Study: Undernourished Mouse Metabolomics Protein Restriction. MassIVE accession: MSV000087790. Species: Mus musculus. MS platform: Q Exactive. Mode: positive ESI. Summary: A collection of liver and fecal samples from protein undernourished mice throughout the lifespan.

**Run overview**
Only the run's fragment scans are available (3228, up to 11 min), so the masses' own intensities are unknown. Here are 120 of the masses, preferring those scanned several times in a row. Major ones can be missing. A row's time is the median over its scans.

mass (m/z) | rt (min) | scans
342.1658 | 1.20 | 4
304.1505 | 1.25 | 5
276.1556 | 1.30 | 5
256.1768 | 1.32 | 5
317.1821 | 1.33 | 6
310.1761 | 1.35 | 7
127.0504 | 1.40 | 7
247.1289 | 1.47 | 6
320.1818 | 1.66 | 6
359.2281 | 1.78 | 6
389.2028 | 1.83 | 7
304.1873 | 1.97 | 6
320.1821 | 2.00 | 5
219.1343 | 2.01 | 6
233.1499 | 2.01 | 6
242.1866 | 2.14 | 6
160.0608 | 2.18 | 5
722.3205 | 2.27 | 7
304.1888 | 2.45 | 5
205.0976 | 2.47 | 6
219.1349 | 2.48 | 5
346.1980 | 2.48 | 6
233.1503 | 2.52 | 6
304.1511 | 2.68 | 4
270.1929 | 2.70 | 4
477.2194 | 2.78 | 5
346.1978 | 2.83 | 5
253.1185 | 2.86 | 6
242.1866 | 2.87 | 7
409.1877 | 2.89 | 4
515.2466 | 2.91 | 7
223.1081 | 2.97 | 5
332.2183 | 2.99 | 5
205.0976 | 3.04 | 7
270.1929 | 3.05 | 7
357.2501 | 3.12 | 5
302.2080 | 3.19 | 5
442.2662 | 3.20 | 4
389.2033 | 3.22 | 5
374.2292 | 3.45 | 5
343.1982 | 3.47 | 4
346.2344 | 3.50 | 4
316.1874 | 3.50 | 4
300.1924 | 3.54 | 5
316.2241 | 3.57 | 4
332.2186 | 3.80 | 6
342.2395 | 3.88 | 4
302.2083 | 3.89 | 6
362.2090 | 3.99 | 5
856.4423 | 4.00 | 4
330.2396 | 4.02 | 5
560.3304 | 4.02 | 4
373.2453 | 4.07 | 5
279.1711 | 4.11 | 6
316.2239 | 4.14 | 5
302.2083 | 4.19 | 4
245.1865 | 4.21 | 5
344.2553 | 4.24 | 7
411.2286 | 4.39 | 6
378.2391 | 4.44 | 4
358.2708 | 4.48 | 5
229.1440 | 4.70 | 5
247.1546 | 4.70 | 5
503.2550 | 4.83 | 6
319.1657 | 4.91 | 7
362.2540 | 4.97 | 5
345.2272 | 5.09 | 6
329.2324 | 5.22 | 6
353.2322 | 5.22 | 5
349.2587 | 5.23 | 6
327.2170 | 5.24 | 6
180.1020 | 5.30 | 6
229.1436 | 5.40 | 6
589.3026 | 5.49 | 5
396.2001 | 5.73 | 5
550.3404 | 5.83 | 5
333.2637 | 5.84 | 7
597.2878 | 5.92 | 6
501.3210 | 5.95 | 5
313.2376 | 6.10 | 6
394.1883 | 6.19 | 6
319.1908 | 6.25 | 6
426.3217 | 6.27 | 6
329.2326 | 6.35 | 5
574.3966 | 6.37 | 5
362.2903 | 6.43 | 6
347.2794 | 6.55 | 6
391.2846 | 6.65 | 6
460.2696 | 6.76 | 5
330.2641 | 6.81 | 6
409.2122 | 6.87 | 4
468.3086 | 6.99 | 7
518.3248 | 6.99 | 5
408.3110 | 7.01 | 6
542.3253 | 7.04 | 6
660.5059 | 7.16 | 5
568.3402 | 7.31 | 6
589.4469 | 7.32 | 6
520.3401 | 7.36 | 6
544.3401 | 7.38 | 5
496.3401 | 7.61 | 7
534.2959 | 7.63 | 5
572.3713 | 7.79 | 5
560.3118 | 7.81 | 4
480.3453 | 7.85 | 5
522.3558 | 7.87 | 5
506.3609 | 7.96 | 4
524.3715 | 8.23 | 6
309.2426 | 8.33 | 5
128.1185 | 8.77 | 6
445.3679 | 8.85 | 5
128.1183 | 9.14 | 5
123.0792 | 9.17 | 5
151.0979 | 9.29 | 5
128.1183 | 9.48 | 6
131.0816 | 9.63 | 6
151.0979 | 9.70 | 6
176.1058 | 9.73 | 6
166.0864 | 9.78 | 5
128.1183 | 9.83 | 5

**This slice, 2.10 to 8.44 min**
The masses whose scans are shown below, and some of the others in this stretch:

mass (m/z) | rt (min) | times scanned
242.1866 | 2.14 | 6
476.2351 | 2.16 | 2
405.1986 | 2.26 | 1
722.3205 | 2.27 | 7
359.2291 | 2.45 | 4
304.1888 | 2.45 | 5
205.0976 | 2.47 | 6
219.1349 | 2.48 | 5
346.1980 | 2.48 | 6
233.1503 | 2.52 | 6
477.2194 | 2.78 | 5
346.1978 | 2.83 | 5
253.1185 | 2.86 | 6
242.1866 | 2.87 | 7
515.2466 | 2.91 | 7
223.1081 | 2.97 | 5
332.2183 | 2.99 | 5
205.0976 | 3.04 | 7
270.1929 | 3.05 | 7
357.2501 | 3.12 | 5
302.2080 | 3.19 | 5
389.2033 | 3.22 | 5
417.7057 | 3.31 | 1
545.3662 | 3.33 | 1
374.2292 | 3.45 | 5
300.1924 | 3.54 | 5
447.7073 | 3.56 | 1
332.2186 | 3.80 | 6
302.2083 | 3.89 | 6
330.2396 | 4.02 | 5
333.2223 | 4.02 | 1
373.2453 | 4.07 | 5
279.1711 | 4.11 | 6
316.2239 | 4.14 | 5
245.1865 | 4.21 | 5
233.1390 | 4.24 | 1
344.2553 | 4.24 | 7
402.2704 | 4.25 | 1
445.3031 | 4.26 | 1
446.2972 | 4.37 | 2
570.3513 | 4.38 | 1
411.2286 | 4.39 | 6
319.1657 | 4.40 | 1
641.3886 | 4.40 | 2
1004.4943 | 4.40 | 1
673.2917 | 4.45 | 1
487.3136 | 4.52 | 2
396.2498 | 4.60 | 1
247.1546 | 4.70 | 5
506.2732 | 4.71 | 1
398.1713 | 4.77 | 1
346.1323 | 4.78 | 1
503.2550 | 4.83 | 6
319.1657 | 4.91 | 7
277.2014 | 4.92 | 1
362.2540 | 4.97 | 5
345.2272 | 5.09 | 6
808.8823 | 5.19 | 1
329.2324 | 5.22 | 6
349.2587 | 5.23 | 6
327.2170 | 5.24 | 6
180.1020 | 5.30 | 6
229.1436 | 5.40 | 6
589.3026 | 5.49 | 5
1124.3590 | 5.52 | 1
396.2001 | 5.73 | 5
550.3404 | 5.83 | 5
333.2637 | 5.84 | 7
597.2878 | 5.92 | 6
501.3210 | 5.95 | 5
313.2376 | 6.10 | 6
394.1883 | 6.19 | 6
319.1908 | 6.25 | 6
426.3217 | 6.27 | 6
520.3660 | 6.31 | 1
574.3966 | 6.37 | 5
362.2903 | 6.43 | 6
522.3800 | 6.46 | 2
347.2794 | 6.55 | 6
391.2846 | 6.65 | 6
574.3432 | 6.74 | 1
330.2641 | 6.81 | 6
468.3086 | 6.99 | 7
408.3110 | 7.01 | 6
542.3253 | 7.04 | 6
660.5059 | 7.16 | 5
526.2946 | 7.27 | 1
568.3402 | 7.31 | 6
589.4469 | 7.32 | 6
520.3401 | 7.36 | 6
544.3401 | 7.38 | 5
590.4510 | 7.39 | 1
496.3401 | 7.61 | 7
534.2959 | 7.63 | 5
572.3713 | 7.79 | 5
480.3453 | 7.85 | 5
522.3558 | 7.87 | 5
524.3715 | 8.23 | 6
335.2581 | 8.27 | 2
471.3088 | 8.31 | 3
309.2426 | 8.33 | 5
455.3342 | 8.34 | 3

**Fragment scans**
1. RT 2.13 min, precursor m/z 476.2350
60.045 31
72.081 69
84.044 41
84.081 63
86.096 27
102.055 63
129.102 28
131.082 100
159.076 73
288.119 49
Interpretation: Small ions: 159.076 C6H11N2O3+, 131.082 C5H11N2O2+, 129.102 C6H13N2O+, 102.055 C4H8NO2+, 86.096 C5H12N+, 84.081 C5H10N+, 84.044 C4H6NO+, 72.081 C4H10N+, 60.045 C2H6NO+.

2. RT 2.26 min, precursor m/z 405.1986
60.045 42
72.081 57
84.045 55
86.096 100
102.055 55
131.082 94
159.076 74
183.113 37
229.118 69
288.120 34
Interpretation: C16H29N4O8+; most likely C16H28N4O8 as [M+H]+. No structure assigned. Estimated probability 0.89. Class: Polypeptides.
Peaks:
- 60.045 = C2H6NO+
- 72.081 = C4H10N+
- 84.045 = C4H6NO+
- 86.096 = C5H12N+
- 102.055 = C4H8NO2+
- 131.082 = C5H11N2O2+
- 159.076 = C6H11N2O3+
- 183.113 = C9H15N2O2+
- 229.118 = C10H17N2O4+ (C6H12N2O4 lost)
- 288.120 = C11H18N3O6+ (C5H11NO2 lost)

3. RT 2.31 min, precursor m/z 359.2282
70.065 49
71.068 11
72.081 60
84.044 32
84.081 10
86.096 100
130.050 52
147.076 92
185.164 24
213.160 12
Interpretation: Tentatively Leu-Val-Gln, CC(C)CC(N)C(=O)NC(C(=O)NC(CCC(N)=O)C(=O)O)C(C)C or a related isomer (C16H30N4O5, [M+H]+). Estimated probability 0.51. Class: Polypeptides.
Peaks:
- 70.065 = C4H8N+
- 72.081 = C4H10N+
- 84.044 = C4H6NO+
- 84.081 = C5H10N+
- 86.096 = C5H12N+
- 130.050 = C5H8NO3+
- 147.076 = C5H11N2O3+
- 185.164 = C10H21N2O+ (C6H10N2O4 lost)
- 213.160 = C11H21N2O2+ (C5H10N2O3 lost)

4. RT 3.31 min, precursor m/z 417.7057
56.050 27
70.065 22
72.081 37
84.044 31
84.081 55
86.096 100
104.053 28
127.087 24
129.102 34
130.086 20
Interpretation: Small ions: 130.086 C6H12NO2+, 129.102 C6H13N2O+, 127.087 C6H11N2O+, 86.096 C5H12N+, 84.081 C5H10N+, 84.044 C4H6NO+, 72.081 C4H10N+, 70.065 C4H8N+, 56.050 C3H6N+.

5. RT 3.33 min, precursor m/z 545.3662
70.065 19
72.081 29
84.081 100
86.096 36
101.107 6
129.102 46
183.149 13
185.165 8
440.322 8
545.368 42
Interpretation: C25H49N6O7+; most likely C25H48N6O7 as [M+H]+. No structure assigned. Estimated probability 0.82. Class: Carboxylic acids and derivatives.
Peaks:
- 70.065 = C4H8N+
- 72.081 = C4H10N+
- 84.081 = C5H10N+
- 86.096 = C5H12N+
- 101.107 = C5H13N2+
- 129.102 = C6H13N2O+
- 183.149 = C10H19N2O+
- 185.165 = C10H21N2O+
- 440.322 = C22H42N5O4+ (C3H7NO3 lost)
- 545.368 = precursor
Candidates for C25H48N6O7 [M+H]+, with the chance of each:
- CCC(C)C(NC(=O)C(NC(=O)C(NC(=O)C(N)CCCCN)C(C)C)C(C)C)C(=O)NC(CO)C(=O)O (in silico): 9%
- CC(C)CC(NC(=O)C(NC(=O)C(NC(=O)C(N)CCCCN)C(C)C)C(C)C)C(=O)NC(CO)C(=O)O (in silico): 3%
- not listed: 88%

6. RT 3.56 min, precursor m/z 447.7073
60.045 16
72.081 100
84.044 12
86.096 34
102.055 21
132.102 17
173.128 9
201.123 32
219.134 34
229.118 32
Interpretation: Small ions: 173.128 C8H17N2O2+, 132.102 C6H14NO2+, 102.055 C4H8NO2+, 86.096 C5H12N+, 84.044 C4H6NO+, 72.081 C4H10N+, 60.045 C2H6NO+.

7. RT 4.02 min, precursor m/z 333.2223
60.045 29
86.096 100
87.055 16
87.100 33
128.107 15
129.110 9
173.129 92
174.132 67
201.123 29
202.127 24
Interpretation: C15H30N3O5+; most likely C15H29N3O5 as [M+H]+. No structure assigned. What was isolated is the M+1 isotope of that ion. Estimated probability 0.87.

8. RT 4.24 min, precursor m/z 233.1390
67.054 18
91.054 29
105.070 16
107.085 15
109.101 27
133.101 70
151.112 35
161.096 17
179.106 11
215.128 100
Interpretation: C11H21O5+; most likely C11H20O5 as [M+H]+. No structure assigned. Estimated probability 0.98.
Peaks:
- 67.054 = C5H7+ (C6H14O5 lost)
- 91.054 = C7H7+
- 105.070 = C8H9+
- 107.085 = C8H11+
- 109.101 = C8H13+ (C3H8O5 lost)
- 133.101 = C10H13+
- 151.112 = C10H15O+
- 161.096 = C11H13O+
- 179.106 = C11H15O2+ (3 H2O lost)
- 215.128 = C11H19O4+ (H2O lost)
Candidates for C11H20O5 [M+H]+, with the chance of each:
- 3-hydroxyundecanedioic acid, O=C(O)CCCCCCCC(O)CC(=O)O: 45%
- not listed: 55%

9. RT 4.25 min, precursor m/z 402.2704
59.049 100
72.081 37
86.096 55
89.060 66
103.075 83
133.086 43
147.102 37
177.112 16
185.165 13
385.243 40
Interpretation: Composition C17H40NO9+; not identified further. Estimated probability 1.00. Class: Organooxygen compounds.
Peaks:
- 59.049 = C3H7O+
- 89.060 = C4H9O2+
- 103.075 = C5H11O2+
- 133.086 = C6H13O3+
- 147.102 = C7H15O3+
- 177.112 = C8H17O4+
- 385.243 = C17H37O9+ (NH3 lost)

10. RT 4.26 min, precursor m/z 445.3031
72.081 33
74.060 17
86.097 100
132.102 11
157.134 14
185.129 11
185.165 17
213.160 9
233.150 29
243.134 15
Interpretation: C21H41N4O6+; most likely C21H40N4O6 as [M+H]+. No structure assigned. Estimated probability 0.96.
Peaks:
- 72.081 = C4H10N+
- 74.060 = C3H8NO+
- 86.097 = C5H12N+
- 132.102 = C6H14NO2+
- 157.134 = C8H17N2O+
- 185.129 = C9H17N2O2+
- 185.165 = C10H21N2O+
- 213.160 = C11H21N2O2+
- 233.150 = C10H21N2O4+
- 243.134 = C11H19N2O4+

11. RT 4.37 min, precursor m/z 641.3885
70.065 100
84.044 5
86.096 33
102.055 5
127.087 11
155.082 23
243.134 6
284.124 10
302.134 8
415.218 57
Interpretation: C30H53N6O9+; most likely C30H52N6O9 as [M+H]+. No structure assigned. Estimated probability 0.93.
Peaks:
- 70.065 = C4H8N+
- 84.044 = C4H6NO+
- 86.096 = C5H12N+
- 102.055 = C4H8NO2+
- 127.087 = C6H11N2O+
- 155.082 = C7H11N2O2+
- 243.134 = C11H19N2O4+
- 284.124 = C12H18N3O5+
- 302.134 = C12H20N3O6+
- 415.218 = C18H31N4O7+

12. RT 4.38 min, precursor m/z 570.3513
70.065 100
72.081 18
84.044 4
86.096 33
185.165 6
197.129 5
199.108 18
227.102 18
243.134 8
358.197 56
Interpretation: C27H48N5O8+; most likely C27H47N5O8 as [M+H]+. No structure assigned. Estimated probability 0.99. Class: Polypeptides.
Peaks:
- 70.065 = C4H8N+
- 72.081 = C4H10N+
- 84.044 = C4H6NO+
- 86.096 = C5H12N+
- 185.165 = C10H21N2O+
- 197.129 = C10H17N2O2+
- 199.108 = C9H15N2O3+
- 227.102 = C10H15N2O4+
- 243.134 = C11H19N2O4+
- 358.197 = C16H28N3O6+

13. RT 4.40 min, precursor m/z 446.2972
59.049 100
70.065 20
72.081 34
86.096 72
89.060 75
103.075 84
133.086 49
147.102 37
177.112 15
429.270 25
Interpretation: Composition C19H44NO10+; not identified further. Estimated probability 1.00. Class: Organooxygen compounds.
Peaks:
- 59.049 = C3H7O+
- 89.060 = C4H9O2+
- 103.075 = C5H11O2+
- 133.086 = C6H13O3+
- 147.102 = C7H15O3+
- 177.112 = C8H17O4+
- 429.270 = C19H41O10+ (NH3 lost)

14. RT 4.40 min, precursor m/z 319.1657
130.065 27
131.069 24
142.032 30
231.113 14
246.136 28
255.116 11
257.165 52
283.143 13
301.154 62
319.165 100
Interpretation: C17H23N2O4+; most likely C17H22N2O4 as [M+H]+. No structure assigned. Estimated probability 0.79.
Peaks:
- 130.065 = C9H8N+ (C8H15NO4 lost)
- 231.113 = C13H15N2O2+ (C4H8O2 lost)
- 246.136 = C14H18N2O2+•
- 257.165 = C16H21N2O+ (CH2O3 lost)
- 283.143 = C17H19N2O2+ (2 H2O lost)
- 301.154 = C17H21N2O3+ (H2O lost)
- 319.165 = precursor
Candidates for C17H22N2O4 [M+H]+, with the chance of each:
- CCc1c(Cc2[nH]c(C(=O)O)c(C)c2CC)[nH]c(C(=O)O)c1C: 23%
- CN1C(=O)COCC1C(O)c1ccc(NC(=O)C2CCC2)cc1: 3%
- not listed: 74%

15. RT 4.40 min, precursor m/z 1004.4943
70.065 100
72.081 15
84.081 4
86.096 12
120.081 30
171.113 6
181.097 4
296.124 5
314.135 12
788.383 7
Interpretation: Small ions: 120.081 C8H10N+, 86.096 C5H12N+, 72.081 C4H10N+, 70.065 C4H8N+.

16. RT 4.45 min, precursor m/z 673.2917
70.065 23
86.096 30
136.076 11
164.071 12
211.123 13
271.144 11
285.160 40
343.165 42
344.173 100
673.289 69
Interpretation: Small ions: 136.076 C8H10NO+, 86.096 C5H12N+, 70.065 C4H8N+. Tentative formulas, best first: C41H41N2O7+, score 0.17.

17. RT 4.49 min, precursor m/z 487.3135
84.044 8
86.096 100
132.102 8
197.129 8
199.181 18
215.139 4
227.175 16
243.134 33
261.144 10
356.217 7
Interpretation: C23H43N4O7+; most likely C23H42N4O7 as [M+H]+. No structure assigned. Estimated probability 0.92.
Peaks:
- 84.044 = C4H6NO+
- 86.096 = C5H12N+
- 132.102 = C6H14NO2+
- 197.129 = C10H17N2O2+
- 199.181 = C11H23N2O+
- 215.139 = C10H19N2O3+
- 227.175 = C12H23N2O2+
- 243.134 = C11H19N2O4+
- 261.144 = C11H21N2O5+
- 356.217 = C17H30N3O5+ (C6H13NO2 lost)

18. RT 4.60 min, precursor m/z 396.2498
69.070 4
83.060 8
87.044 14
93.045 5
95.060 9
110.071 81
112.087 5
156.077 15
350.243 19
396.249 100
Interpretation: C20H34N3O5+; most likely C20H33N3O5 as [M+H]+. No structure assigned. Estimated probability 0.93. Class: Carboxylic acids and derivatives.
Peaks:
- 69.070 = C5H9+
- 83.060 = C4H7N2+
- 87.044 = C4H7O2+
- 93.045 = C5H5N2+
- 95.060 = C5H7N2+
- 110.071 = C5H8N3+
- 112.087 = C5H10N3+
- 156.077 = C6H10N3O2+
- 350.243 = C19H32N3O3+ (CH2O2 lost)
- 396.249 = precursor
Candidates for C20H33N3O5 [M+H]+, with the chance of each:
- O=C(O)CCCCCCCCCCCCC(=O)NC(Cc1cnc[nH]1)C(=O)O (in silico): 20%
- not listed: 80%

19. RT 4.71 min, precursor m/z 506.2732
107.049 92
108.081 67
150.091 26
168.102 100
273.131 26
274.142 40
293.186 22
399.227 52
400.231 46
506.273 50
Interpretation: Small ions: 150.091 C9H12NO+, 108.081 C7H10N+, 107.049 C7H7O+.

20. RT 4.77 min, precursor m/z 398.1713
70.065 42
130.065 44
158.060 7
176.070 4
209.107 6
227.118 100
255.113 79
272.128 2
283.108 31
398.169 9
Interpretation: C21H24N3O5+; most likely C21H23N3O5 as [M+H]+. No structure assigned. Estimated probability 0.92. Class: Carboxylic acids and derivatives.
Peaks:
- 70.065 = C4H8N+
- 130.065 = C9H8N+
- 158.060 = C10H8NO+
- 209.107 = C14H13N2+ (C7H11NO5 lost)
- 227.118 = C14H15N2O+ (C7H9NO4 lost)
- 255.113 = C15H15N2O2+ (C6H9NO3 lost)
- 283.108 = C16H15N2O3+ (C5H9NO2 lost)
- 398.169 = precursor

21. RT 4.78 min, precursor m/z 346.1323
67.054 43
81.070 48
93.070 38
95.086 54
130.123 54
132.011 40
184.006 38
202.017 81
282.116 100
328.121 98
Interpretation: Best ion formula, uncertain: C15H24NO6S+. Estimated probability 0.54.
Peaks:
- 67.054 = C5H7+
- 81.070 = C6H9+
- 93.070 = C7H9+
- 95.086 = C7H11+
- 130.123 = C7H16NO+
- 132.011 = C4H6NO2S+
- 184.006 = C7H6NO3S+ (C8H18O3 lost)
- 202.017 = C7H8NO4S+ (C8H16O2 lost)
- 282.116 = C14H20NO3S+ (CH2O2 + H2O lost)
- 328.121 = C15H22NO5S+ (H2O lost)

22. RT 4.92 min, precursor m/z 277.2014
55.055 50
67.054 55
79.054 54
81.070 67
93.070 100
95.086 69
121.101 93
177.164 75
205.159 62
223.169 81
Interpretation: C14H29O5+; most likely C14H28O5 as [M+H]+. No structure assigned. Estimated probability 0.98.
Peaks:
- 55.055 = C4H7+
- 67.054 = C5H7+
- 79.054 = C6H7+
- 81.070 = C6H9+
- 93.070 = C7H9+
- 95.086 = C7H11+
- 121.101 = C9H13+
- 177.164 = C13H21+
- 205.159 = C14H21O+
- 223.169 = C14H23O2+ (3 H2O lost)

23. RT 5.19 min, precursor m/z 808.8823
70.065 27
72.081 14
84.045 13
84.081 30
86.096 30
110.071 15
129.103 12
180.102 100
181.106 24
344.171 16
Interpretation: Small ions: 129.103 C6H13N2O+, 110.071 C5H8N3+, 86.096 C5H12N+, 84.081 C5H10N+, 84.045 C4H6NO+, 72.081 C4H10N+, 70.065 C4H8N+.

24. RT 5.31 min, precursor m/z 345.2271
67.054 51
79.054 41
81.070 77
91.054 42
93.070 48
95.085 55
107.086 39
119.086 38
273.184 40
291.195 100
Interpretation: C18H33O6+; most likely C18H32O6 as [M+H]+. No structure assigned. Estimated probability 0.89.
Peaks:
- 67.054 = C5H7+
- 79.054 = C6H7+
- 81.070 = C6H9+
- 91.054 = C7H7+
- 93.070 = C7H9+
- 95.085 = C7H11+
- 107.086 = C8H11+
- 119.086 = C9H11+
- 273.184 = C18H25O2+
- 291.195 = C18H27O3+ (3 H2O lost)
Candidates for C18H32O6 [M+H]+, with the chance of each:
- delta14-10-PhytoF, CCC(O)C=CC1OC(C(O)CCCCCCCC(=O)O)CC1O: 7%
- FA 18:2+4O, CCC(O)C1CC(O)C(C=CC(O)CCCCCCCC(=O)O)O1: 6%
- delta10-13-PhytoF, CCC1OC(C(O)C=CC(O)CCCCCCCC(=O)O)CC1O: 4%
- delta14-9-PhytoF, CCC(O)C=CC(O)C1CC(O)C(CCCCCCCC(=O)O)O1: 4%
- not listed: 79%

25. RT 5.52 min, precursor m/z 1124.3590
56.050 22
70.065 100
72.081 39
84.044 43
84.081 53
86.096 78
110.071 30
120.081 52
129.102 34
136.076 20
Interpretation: Small ions: 136.076 C8H10NO+, 129.102 C6H13N2O+, 120.081 C8H10N+, 110.071 C5H8N3+, 86.096 C5H12N+, 84.081 C5H10N+, 84.044 C4H6NO+, 72.081 C4H10N+, 70.065 C4H8N+, 56.050 C3H6N+.

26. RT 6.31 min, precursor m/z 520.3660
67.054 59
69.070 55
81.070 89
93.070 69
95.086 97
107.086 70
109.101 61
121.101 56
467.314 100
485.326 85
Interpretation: C30H50NO6+; most likely C30H46O6 as [M+NH4]+. No structure assigned. Estimated probability 0.79.
Peaks:
- 67.054 = C5H7+
- 69.070 = C5H9+
- 81.070 = C6H9+
- 93.070 = C7H9+
- 95.086 = C7H11+
- 107.086 = C8H11+
- 109.101 = C8H13+
- 121.101 = C9H13+
- 467.314 = C30H43O4+ (2 H2O + NH3 lost)
- 485.326 = C30H45O5+ (H2O + NH3 lost)

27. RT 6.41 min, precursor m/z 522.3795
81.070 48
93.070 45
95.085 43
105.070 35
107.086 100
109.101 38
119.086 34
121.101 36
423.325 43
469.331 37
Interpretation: Composition C30H52NO6+; not identified further. Estimated probability 1.00. Class: Prenol lipids.
Peaks:
- 81.070 = C6H9+
- 93.070 = C7H9+
- 95.085 = C7H11+
- 105.070 = C8H9+
- 107.086 = C8H11+
- 109.101 = C8H13+
- 119.086 = C9H11+
- 121.101 = C9H13+
- 423.325 = C29H43O2+
- 469.331 = C30H45O4+ (2 H2O + NH3 lost)

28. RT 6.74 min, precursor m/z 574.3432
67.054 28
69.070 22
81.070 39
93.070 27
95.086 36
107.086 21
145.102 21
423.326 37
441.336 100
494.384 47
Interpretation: Small ions: 145.102 C11H13+, 107.086 C8H11+, 95.086 C7H11+, 93.070 C7H9+, 81.070 C6H9+, 69.070 C5H9+, 67.054 C5H7+. Tentative formulas, best first: C29H54NO6P2+, score 0.27.

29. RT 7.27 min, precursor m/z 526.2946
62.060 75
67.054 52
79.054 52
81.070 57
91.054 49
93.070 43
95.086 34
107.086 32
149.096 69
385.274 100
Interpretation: Fragments are those of a lysophosphatidylethanolamine. Mass fits LPE 22:6, C27H44NO7P, as [M+H]+.
Peaks:
- 62.060 = C2H8NO+
- 67.054 = C5H7+
- 79.054 = C6H7+
- 81.070 = C6H9+
- 91.054 = C7H7+
- 93.070 = C7H9+
- 95.086 = C7H11+
- 107.086 = C8H11+
- 149.096 = C10H13O+
- 385.274 = C25H37O3+ (C2H8NO4P lost)

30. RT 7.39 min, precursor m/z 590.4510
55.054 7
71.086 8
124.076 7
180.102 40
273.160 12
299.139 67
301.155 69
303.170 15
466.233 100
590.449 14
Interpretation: Small ions: 124.076 C7H10NO+, 71.086 C5H11+, 55.054 C4H7+.

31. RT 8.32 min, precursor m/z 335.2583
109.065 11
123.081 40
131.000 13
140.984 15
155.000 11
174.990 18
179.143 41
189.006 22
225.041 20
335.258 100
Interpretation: Best ion formula, uncertain: C21H35O3+. Estimated probability 0.89.
Peaks:
- 109.065 = C7H9O+
- 123.081 = C8H11O+
- 179.143 = C12H19O+ (C9H16O2 lost)
- 335.258 = precursor

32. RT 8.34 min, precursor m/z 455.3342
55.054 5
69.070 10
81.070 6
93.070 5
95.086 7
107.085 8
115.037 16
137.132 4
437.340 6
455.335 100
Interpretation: Small ions: 137.132 C10H17+, 107.085 C8H11+, 95.086 C7H11+, 93.070 C7H9+, 81.070 C6H9+, 69.070 C5H9+, 55.054 C4H7+. Tentative formulas, best first: C24H48NaO6+, score 0.08.

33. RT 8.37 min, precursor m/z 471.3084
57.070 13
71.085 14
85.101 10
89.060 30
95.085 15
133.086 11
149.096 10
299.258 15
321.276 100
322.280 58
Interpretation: Best ion formula, uncertain: C24H48KO6+. Another ion of the same compound would help confirm this.

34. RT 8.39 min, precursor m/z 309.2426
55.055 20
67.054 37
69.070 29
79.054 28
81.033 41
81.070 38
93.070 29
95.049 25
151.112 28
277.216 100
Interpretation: Tentatively the lipid FA 18:3;O methyl ester (C19H32O3, [M+H]+). Estimated probability 0.63.
Peaks:
- 55.055 = C4H7+
- 67.054 = C5H7+
- 69.070 = C5H9+
- 79.054 = C6H7+
- 81.033 = C5H5O+
- 81.070 = C6H9+
- 93.070 = C7H9+
- 95.049 = C6H7O+
- 151.112 = C10H15O+ (C9H18O2 lost)
- 277.216 = C18H29O2+ (CH4O lost)

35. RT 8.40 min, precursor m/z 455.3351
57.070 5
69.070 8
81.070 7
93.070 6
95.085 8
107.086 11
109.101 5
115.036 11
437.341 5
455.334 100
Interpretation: Small ions: 109.101 C8H13+, 107.086 C8H11+, 95.085 C7H11+, 93.070 C7H9+, 81.070 C6H9+, 69.070 C5H9+, 57.070 C4H9+.

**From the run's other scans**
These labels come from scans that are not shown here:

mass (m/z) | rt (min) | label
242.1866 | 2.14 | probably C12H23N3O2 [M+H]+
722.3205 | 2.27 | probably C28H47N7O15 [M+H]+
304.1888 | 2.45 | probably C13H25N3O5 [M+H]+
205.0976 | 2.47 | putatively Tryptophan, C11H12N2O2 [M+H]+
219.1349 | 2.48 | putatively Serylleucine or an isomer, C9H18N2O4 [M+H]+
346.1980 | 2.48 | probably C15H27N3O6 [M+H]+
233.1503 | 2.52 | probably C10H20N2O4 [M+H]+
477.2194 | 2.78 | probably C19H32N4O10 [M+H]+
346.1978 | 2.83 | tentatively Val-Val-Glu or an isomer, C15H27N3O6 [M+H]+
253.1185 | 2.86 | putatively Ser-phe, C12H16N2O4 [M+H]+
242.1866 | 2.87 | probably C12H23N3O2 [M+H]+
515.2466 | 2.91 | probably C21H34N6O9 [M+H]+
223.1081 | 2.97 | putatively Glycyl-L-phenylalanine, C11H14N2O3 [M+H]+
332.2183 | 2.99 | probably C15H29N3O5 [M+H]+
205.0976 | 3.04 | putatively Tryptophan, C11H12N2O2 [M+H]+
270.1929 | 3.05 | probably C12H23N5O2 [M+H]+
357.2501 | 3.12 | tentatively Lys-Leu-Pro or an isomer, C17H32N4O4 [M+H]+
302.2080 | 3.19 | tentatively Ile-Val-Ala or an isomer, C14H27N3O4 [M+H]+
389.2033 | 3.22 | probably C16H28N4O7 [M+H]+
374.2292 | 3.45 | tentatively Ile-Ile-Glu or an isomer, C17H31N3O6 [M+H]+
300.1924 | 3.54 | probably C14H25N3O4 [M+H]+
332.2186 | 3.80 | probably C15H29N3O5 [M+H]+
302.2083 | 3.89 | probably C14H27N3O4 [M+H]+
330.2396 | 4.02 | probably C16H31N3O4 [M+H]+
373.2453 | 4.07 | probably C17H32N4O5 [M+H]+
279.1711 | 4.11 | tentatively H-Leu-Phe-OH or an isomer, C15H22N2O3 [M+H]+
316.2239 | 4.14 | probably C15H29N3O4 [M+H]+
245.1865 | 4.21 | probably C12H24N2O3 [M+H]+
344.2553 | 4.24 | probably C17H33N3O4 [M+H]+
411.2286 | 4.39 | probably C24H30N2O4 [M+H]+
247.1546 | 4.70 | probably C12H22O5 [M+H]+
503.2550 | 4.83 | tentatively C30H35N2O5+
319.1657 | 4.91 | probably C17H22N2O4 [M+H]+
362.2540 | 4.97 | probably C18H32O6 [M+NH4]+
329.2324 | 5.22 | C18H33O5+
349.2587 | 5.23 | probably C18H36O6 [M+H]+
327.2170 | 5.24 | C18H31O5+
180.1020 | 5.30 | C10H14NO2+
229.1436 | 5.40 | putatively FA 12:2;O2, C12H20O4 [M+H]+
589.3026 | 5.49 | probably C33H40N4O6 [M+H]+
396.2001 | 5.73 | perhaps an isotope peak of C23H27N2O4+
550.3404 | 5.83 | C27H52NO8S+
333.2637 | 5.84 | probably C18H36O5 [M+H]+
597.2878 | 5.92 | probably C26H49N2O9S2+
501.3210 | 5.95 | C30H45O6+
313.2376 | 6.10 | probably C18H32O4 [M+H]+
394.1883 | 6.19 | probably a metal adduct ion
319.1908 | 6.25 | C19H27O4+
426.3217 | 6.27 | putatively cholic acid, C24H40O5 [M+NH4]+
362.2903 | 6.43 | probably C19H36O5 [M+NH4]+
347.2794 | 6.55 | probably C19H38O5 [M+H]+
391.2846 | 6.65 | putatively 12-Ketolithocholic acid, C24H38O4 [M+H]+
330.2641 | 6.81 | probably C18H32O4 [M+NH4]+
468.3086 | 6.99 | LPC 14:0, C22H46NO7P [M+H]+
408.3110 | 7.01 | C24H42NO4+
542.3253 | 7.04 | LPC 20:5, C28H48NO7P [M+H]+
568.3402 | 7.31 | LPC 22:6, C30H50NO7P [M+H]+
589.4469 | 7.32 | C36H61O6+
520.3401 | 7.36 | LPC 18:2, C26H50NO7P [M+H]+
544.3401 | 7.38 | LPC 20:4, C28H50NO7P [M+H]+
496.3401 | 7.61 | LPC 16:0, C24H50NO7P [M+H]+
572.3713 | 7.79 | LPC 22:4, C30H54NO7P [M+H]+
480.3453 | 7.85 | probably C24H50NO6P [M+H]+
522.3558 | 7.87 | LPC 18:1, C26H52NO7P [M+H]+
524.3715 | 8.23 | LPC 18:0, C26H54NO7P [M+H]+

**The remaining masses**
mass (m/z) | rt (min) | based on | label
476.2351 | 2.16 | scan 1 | unassigned
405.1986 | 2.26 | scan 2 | probably C16H28N4O8 [M+H]+
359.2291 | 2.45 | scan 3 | tentatively Leu-Val-Gln or an isomer, C16H30N4O5 [M+H]+
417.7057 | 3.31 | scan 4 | unassigned
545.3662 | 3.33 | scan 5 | probably C25H48N6O7 [M+H]+
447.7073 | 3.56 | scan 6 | unassigned
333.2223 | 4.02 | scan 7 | perhaps an isotope peak of C15H30N3O5+
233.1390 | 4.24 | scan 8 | probably C11H20O5 [M+H]+
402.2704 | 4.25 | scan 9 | C17H40NO9+, in a PEG-type series, so probably a contaminant
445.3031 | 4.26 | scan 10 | probably C21H40N4O6 [M+H]+
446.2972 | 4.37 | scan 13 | C19H44NO10+, in a PEG-type series, so probably a contaminant
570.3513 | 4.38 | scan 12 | probably C27H47N5O8 [M+H]+
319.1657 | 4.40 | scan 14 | probably C17H22N2O4 [M+H]+
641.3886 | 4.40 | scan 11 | probably C30H52N6O9 [M+H]+
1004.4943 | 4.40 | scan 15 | unassigned
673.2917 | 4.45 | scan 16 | unassigned
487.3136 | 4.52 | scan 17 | probably C23H42N4O7 [M+H]+
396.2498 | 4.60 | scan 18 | probably C20H33N3O5 [M+H]+
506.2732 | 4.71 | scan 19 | unassigned
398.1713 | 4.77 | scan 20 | probably C21H23N3O5 [M+H]+
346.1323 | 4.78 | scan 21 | tentatively C15H24NO6S+
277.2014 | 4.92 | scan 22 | probably C14H28O5 [M+H]+
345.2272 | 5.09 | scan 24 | probably C18H32O6 [M+H]+
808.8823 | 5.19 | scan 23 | unassigned
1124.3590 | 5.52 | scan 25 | unassigned
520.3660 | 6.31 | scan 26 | probably C30H46O6 [M+NH4]+
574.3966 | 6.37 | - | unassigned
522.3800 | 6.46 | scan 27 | C30H52NO6+
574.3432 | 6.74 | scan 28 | unassigned
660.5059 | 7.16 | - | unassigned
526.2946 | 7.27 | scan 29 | LPE 22:6, C27H44NO7P [M+H]+
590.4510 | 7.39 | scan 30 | unassigned
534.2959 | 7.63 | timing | probably [M+K]+ of the molecule that gives 496.3401 (LPC 16:0)
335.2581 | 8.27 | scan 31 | tentatively C21H35O3+
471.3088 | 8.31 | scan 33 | tentatively C24H48KO6+
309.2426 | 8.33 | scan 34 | tentatively FA 18:3;O methyl ester, C19H32O3 [M+H]+
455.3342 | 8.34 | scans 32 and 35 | unassigned

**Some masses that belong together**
- At 7.61 min, 2 masses probably come from one molecule, LPC 16:0 (C24H50NO7P): 496.3401 [M+H]+ and 534.2959 [M+K]+.